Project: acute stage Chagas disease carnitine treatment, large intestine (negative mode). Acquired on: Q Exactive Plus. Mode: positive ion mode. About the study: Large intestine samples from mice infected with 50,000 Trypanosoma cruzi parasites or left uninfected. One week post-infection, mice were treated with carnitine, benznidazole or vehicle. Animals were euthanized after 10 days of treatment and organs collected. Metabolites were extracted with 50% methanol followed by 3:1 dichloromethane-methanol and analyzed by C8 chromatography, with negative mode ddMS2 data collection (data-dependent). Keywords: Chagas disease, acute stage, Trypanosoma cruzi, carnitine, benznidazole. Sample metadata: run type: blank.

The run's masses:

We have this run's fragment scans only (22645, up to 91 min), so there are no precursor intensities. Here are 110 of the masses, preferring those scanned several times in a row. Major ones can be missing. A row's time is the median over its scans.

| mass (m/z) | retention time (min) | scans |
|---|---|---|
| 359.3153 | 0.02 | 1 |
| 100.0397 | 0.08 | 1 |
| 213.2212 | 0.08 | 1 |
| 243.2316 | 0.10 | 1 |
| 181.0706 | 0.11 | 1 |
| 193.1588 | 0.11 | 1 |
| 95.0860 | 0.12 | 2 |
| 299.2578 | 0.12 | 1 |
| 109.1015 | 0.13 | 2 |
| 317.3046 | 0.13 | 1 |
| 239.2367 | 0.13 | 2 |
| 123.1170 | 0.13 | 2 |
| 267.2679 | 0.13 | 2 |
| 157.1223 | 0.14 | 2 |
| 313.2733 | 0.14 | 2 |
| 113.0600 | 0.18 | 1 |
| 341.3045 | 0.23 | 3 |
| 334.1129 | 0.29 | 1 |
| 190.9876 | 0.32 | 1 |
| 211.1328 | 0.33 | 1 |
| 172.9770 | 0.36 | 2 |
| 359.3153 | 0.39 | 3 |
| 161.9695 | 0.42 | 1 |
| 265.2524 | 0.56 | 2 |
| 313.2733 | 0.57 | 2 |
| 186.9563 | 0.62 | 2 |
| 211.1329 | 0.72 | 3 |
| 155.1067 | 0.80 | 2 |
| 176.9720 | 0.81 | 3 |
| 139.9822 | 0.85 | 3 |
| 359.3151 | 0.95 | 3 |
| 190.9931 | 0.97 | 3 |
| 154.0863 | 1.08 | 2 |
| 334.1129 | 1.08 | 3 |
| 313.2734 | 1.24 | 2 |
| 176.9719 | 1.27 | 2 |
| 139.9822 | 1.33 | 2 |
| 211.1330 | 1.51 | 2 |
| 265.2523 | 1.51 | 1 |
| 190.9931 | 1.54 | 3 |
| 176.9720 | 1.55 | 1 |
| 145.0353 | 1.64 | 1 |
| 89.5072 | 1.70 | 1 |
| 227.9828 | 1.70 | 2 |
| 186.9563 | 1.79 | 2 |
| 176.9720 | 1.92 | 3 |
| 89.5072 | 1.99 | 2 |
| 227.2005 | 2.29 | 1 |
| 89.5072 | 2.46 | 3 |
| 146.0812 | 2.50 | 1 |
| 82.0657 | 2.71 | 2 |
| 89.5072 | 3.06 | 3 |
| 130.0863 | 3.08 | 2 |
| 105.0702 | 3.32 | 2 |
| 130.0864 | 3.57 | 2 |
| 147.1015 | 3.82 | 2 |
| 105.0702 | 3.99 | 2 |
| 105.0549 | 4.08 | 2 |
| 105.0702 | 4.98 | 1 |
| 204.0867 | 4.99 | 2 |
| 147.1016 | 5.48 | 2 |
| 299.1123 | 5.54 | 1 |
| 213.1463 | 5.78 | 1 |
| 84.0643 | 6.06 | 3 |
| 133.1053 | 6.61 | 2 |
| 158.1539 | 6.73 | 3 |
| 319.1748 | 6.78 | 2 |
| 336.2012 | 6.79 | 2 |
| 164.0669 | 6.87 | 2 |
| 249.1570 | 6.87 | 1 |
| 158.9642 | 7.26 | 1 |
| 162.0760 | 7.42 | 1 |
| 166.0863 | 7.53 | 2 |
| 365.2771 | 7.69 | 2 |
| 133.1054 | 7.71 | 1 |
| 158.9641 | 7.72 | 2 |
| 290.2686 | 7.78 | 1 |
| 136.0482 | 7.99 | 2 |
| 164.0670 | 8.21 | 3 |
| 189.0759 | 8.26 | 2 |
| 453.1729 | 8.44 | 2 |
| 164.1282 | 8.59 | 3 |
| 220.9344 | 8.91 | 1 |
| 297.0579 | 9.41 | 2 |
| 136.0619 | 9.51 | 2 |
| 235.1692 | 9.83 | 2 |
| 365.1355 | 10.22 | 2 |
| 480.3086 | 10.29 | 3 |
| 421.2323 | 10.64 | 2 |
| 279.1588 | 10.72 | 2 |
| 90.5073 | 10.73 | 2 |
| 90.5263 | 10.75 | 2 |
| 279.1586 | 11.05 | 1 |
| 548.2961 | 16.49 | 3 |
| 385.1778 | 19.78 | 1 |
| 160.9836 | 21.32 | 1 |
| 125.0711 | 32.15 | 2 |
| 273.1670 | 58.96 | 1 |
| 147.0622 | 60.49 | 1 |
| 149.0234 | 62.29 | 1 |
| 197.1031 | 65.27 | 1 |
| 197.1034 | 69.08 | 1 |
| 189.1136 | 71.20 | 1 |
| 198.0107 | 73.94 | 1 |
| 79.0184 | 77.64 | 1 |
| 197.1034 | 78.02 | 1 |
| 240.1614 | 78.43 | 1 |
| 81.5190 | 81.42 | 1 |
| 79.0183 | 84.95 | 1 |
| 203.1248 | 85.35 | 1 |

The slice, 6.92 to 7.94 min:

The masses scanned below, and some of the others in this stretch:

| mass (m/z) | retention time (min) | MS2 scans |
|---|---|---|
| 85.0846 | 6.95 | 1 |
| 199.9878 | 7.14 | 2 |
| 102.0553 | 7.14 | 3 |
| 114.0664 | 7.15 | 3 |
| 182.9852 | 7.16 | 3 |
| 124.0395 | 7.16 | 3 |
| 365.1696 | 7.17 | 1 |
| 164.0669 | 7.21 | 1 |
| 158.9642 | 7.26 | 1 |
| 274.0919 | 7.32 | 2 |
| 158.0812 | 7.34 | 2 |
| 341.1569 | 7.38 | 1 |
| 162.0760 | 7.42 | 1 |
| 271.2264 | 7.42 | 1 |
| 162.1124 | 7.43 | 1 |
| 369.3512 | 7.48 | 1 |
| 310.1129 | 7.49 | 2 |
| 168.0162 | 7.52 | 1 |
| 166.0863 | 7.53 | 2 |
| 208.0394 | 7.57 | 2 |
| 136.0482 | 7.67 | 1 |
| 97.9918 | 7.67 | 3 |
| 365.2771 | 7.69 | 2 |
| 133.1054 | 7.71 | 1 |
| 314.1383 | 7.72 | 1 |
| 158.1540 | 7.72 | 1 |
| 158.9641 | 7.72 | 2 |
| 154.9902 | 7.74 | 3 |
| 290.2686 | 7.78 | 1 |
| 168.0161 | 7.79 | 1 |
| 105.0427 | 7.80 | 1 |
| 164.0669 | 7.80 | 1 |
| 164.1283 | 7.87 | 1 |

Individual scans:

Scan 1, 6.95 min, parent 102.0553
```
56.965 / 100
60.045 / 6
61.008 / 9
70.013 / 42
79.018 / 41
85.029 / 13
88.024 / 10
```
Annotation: Peaks explained: 85.029 C4H5O2+, 60.045 C2H6NO+. Best ion formula, uncertain: C4H8NO2+. Some main peaks are unassigned, so the spectrum may be mixed.

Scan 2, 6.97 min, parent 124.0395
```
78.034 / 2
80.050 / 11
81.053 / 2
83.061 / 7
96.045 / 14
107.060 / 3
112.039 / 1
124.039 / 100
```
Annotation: Fragments: 96.045 C5H6NO+, 80.050 C5H6N+, 78.034 C5H4N+. [M+H]+ of C6H5NO2; probably nicotinic acid, O=C(O)c1cccnc1 or a near isomer. (p = 0.72).
Structure candidates for C6H5NO2 [M+H]+, most likely first:
- nicotinic acid, O=C(O)c1cccnc1: 0.36
- Isonicotinic acid, O=C(O)c1ccncc1: 0.07
- 1,4-dihydrofuro[3,4-b]pyrrol-6-one, O=C1OCc2cc[nH]c21: 0.03
- something else: 0.54

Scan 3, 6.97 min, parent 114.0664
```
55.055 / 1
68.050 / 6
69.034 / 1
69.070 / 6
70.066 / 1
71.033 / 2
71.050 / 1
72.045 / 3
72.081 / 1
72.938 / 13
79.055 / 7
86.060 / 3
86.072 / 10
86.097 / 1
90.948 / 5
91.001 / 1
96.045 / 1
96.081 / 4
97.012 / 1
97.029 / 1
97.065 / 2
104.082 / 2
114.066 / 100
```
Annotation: Assigned ions: 86.072 C3H8N3+, 72.045 C3H6NO+. Composition C4H8N3O+; not identified further.

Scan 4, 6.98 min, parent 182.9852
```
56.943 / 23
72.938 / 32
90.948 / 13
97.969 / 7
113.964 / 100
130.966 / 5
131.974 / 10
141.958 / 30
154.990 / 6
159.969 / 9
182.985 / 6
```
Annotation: Likely inorganic or metal-containing ion. (p = 0.80)

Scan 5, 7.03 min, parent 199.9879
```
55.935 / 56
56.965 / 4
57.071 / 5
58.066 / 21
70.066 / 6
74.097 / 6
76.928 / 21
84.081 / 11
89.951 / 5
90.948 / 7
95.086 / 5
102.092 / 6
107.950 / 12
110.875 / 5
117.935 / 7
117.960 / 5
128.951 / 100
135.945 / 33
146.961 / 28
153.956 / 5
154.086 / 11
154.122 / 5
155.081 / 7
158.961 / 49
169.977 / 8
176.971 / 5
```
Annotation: Likely inorganic or metal-containing ion. (p = 0.80)

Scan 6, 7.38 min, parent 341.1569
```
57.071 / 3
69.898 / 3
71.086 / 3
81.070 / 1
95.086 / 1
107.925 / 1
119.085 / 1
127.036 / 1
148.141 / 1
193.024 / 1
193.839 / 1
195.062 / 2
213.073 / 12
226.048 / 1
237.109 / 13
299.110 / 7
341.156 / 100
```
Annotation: Assigned product ions: 299.110 C12H20NaO7+, 237.109 C11H18NaO4+, 213.073 C8H14NaO5+, 71.086 C5H11+. Likely formula C15H26O7 ([M+Na]+, ion C15H26NaO7+). (p = 0.98)

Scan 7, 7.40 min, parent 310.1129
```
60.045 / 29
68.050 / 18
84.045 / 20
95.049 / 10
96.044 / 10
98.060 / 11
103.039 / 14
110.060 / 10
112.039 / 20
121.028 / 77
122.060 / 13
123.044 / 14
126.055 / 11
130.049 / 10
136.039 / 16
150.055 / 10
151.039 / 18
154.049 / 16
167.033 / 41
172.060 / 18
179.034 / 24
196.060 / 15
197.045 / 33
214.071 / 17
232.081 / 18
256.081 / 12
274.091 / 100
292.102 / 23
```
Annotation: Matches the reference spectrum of N-acetylneuraminate. Formula C11H19NO9, ion [M+H]+, structure CC(=O)NC1C(O)CC(O)(C(=O)O)OC1C(O)C(O)CO. Ambiguous: Aceneuramic acid (CC(=O)NC(C(O)CC(=O)C(=O)O)C(O)C(O)C(O)CO) fits too.

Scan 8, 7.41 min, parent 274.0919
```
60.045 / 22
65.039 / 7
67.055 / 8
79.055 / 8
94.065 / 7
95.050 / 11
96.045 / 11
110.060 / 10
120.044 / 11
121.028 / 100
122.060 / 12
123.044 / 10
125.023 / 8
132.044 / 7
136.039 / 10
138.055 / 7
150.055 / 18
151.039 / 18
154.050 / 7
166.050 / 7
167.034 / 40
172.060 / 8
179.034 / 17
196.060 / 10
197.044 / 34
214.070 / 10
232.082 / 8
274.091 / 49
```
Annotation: Assigned ions: 197.044 C9H9O5+, 167.034 C8H7O4+, 121.028 C7H5O2+, 60.045 C2H6NO+. Composition C11H16NO7+; not identified further. (p = 1.00)

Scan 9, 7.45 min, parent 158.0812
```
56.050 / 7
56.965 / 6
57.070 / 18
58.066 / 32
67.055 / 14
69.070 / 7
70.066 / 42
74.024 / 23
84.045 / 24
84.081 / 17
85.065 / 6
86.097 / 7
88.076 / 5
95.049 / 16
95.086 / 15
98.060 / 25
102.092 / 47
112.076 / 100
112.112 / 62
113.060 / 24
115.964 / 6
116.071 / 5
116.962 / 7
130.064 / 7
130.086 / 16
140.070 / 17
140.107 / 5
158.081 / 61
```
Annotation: Peaks explained: 112.076 C6H10NO+, 102.092 C5H12NO+, 70.066 C4H8N+, 58.066 C3H8N+. Composition C7H12NO3+; not identified further. (p = 1.00)

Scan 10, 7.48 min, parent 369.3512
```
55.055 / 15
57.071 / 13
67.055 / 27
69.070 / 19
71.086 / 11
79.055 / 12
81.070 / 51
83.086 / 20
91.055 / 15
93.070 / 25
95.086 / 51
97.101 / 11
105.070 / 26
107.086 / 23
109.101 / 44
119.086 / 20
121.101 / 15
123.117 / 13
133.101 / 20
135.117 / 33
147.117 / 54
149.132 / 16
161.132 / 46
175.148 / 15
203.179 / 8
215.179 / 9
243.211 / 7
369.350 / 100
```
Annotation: Assigned ions: 147.117 C11H15+, 95.086 C7H11+. Composition C27H45+; not identified further. (p = 1.00)

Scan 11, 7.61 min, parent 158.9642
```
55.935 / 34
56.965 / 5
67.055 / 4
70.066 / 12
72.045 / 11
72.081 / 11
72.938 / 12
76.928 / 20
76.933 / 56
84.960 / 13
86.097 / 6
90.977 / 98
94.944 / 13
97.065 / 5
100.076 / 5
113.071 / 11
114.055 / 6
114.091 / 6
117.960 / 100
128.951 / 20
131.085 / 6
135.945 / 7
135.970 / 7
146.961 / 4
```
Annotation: Likely salt cluster ion. (p = 0.80)

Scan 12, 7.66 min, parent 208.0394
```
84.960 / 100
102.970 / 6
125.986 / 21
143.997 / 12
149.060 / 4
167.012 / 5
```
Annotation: Likely inorganic or metal-containing ion. (p = 0.80)

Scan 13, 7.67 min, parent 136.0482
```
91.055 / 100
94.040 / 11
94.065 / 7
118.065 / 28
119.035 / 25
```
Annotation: Composition C4H7N3NaO+; not identified further. This ion alone may not settle the call.

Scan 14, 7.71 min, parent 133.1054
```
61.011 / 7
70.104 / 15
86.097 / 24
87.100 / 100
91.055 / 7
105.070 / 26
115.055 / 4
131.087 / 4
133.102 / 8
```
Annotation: Losses from the precursor: CH2O2 to 87.100.

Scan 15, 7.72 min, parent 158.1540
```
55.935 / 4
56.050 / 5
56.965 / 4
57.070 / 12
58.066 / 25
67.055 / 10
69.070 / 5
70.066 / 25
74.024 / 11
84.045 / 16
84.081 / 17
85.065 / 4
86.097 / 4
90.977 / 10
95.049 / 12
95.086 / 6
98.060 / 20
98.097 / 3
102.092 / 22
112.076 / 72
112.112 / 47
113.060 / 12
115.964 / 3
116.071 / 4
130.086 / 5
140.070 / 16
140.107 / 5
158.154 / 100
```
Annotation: Best ion formula, uncertain: C9H20NO+.

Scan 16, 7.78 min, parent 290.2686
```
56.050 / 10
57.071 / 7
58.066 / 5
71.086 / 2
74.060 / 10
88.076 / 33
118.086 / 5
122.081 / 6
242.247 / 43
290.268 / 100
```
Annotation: Assigned product ions: 242.247 C15H32NO+, 88.076 C4H10NO+, 74.060 C3H8NO+, 56.050 C3H6N+. Likely formula C16H35NO3 ([M+H]+, ion C16H36NO3+). (p = 0.88).
Structure candidates for C16H35NO3 [M+H]+, most likely first:
- N,N-bis(2-hydroxyethyl)dodecan-1-amine oxide, CCCCCCCCCCCC[N+]([O-])(CCO)CCO: 0.49
- something else: 0.51

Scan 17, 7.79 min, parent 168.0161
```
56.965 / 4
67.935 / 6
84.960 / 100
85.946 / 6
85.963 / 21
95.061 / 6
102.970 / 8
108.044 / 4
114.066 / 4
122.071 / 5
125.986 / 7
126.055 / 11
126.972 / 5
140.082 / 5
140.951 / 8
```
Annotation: Likely inorganic or metal-containing ion. (p = 0.80)

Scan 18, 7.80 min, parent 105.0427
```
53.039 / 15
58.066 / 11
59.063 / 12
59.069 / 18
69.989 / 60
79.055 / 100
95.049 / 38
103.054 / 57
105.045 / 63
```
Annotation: Not annotated.

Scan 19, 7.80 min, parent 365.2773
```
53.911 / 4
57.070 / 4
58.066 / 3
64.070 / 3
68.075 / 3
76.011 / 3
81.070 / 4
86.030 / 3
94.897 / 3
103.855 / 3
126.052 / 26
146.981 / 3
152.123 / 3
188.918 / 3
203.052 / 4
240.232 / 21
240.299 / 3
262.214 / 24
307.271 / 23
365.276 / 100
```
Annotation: Assigned product ions: 262.214 C15H29NNaO+, 240.232 C15H30NO+, 126.052 C4H9NNaO2+, 81.070 C6H9+, 58.066 C3H8N+, 57.070 C4H9+. [M+Na]+ of C19H38N2O3; probably Lauramidopropyl betaine, CCCCCCCCCCCC(=O)NCCC[N+](C)(C)CC(=O)[O-] or a near isomer. (p = 0.90)

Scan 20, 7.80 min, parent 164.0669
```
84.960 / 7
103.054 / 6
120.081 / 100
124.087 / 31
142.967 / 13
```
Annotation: By mass alone: 103.054 C8H7+.

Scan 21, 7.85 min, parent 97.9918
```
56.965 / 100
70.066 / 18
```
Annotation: Likely inorganic or metal-containing ion. (p = 0.80)

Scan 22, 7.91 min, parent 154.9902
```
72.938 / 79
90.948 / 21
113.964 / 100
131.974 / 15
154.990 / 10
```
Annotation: Likely inorganic or metal-containing ion. (p = 0.80)

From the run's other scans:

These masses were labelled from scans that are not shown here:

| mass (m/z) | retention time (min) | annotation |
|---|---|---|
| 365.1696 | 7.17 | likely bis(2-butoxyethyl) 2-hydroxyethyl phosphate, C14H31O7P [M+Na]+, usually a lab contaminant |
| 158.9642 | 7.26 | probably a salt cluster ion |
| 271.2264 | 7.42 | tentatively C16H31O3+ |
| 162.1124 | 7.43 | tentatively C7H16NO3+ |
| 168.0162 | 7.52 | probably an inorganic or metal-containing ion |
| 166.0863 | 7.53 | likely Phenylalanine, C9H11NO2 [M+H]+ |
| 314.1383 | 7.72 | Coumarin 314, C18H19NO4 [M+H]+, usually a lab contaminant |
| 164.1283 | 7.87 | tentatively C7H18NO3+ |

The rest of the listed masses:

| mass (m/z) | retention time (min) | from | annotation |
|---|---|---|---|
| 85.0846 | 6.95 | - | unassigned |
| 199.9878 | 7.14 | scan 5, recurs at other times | probably an inorganic or metal-containing ion (perhaps background, or a peak's tail) |
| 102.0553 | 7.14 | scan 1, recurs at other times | tentatively C4H8NO2+ (the spectrum may be mixed) (perhaps background, or a peak's tail) |
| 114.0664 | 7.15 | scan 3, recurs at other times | probably C4H8N3O+ (perhaps background, or a peak's tail) |
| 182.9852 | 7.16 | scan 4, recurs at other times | probably an inorganic or metal-containing ion (perhaps background, or a peak's tail) |
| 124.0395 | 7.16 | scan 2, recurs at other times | likely nicotinic acid or an isomer, C6H5NO2 [M+H]+ (perhaps background, or a peak's tail) |
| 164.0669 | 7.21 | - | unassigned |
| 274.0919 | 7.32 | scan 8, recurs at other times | C11H16NO7+ (perhaps background, or a peak's tail) |
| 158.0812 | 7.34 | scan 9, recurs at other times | C7H12NO3+ (perhaps background, or a peak's tail) |
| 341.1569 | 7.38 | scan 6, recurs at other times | probably C15H26O7 [M+Na]+ (perhaps background, or a peak's tail) |
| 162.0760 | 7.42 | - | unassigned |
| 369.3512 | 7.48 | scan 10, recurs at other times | C27H45+ (perhaps background, or a peak's tail) |
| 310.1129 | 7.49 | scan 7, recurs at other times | putatively N-acetylneuraminate or an isomer, C11H19NO9 [M+H]+ (perhaps background, or a peak's tail) |
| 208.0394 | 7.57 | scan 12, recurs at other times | probably an inorganic or metal-containing ion (perhaps background, or a peak's tail) |
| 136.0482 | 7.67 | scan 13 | probably C4H7N3NaO+ |
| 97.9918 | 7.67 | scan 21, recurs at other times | probably an inorganic or metal-containing ion (perhaps background, or a peak's tail) |
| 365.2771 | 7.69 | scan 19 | likely Lauramidopropyl betaine or an isomer, C19H38N2O3 [M+Na]+, usually a lab contaminant |
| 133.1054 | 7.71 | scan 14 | unassigned |
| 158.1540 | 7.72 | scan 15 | tentatively C9H20NO+ |
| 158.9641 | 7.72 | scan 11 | probably a salt cluster ion |
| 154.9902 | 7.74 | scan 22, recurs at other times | probably an inorganic or metal-containing ion (perhaps background, or a peak's tail) |
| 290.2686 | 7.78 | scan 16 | probably C16H35NO3 [M+H]+ |
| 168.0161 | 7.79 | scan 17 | probably an inorganic or metal-containing ion |
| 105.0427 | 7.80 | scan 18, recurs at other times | unassigned (perhaps background, or a peak's tail) |
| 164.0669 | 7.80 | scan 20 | unassigned |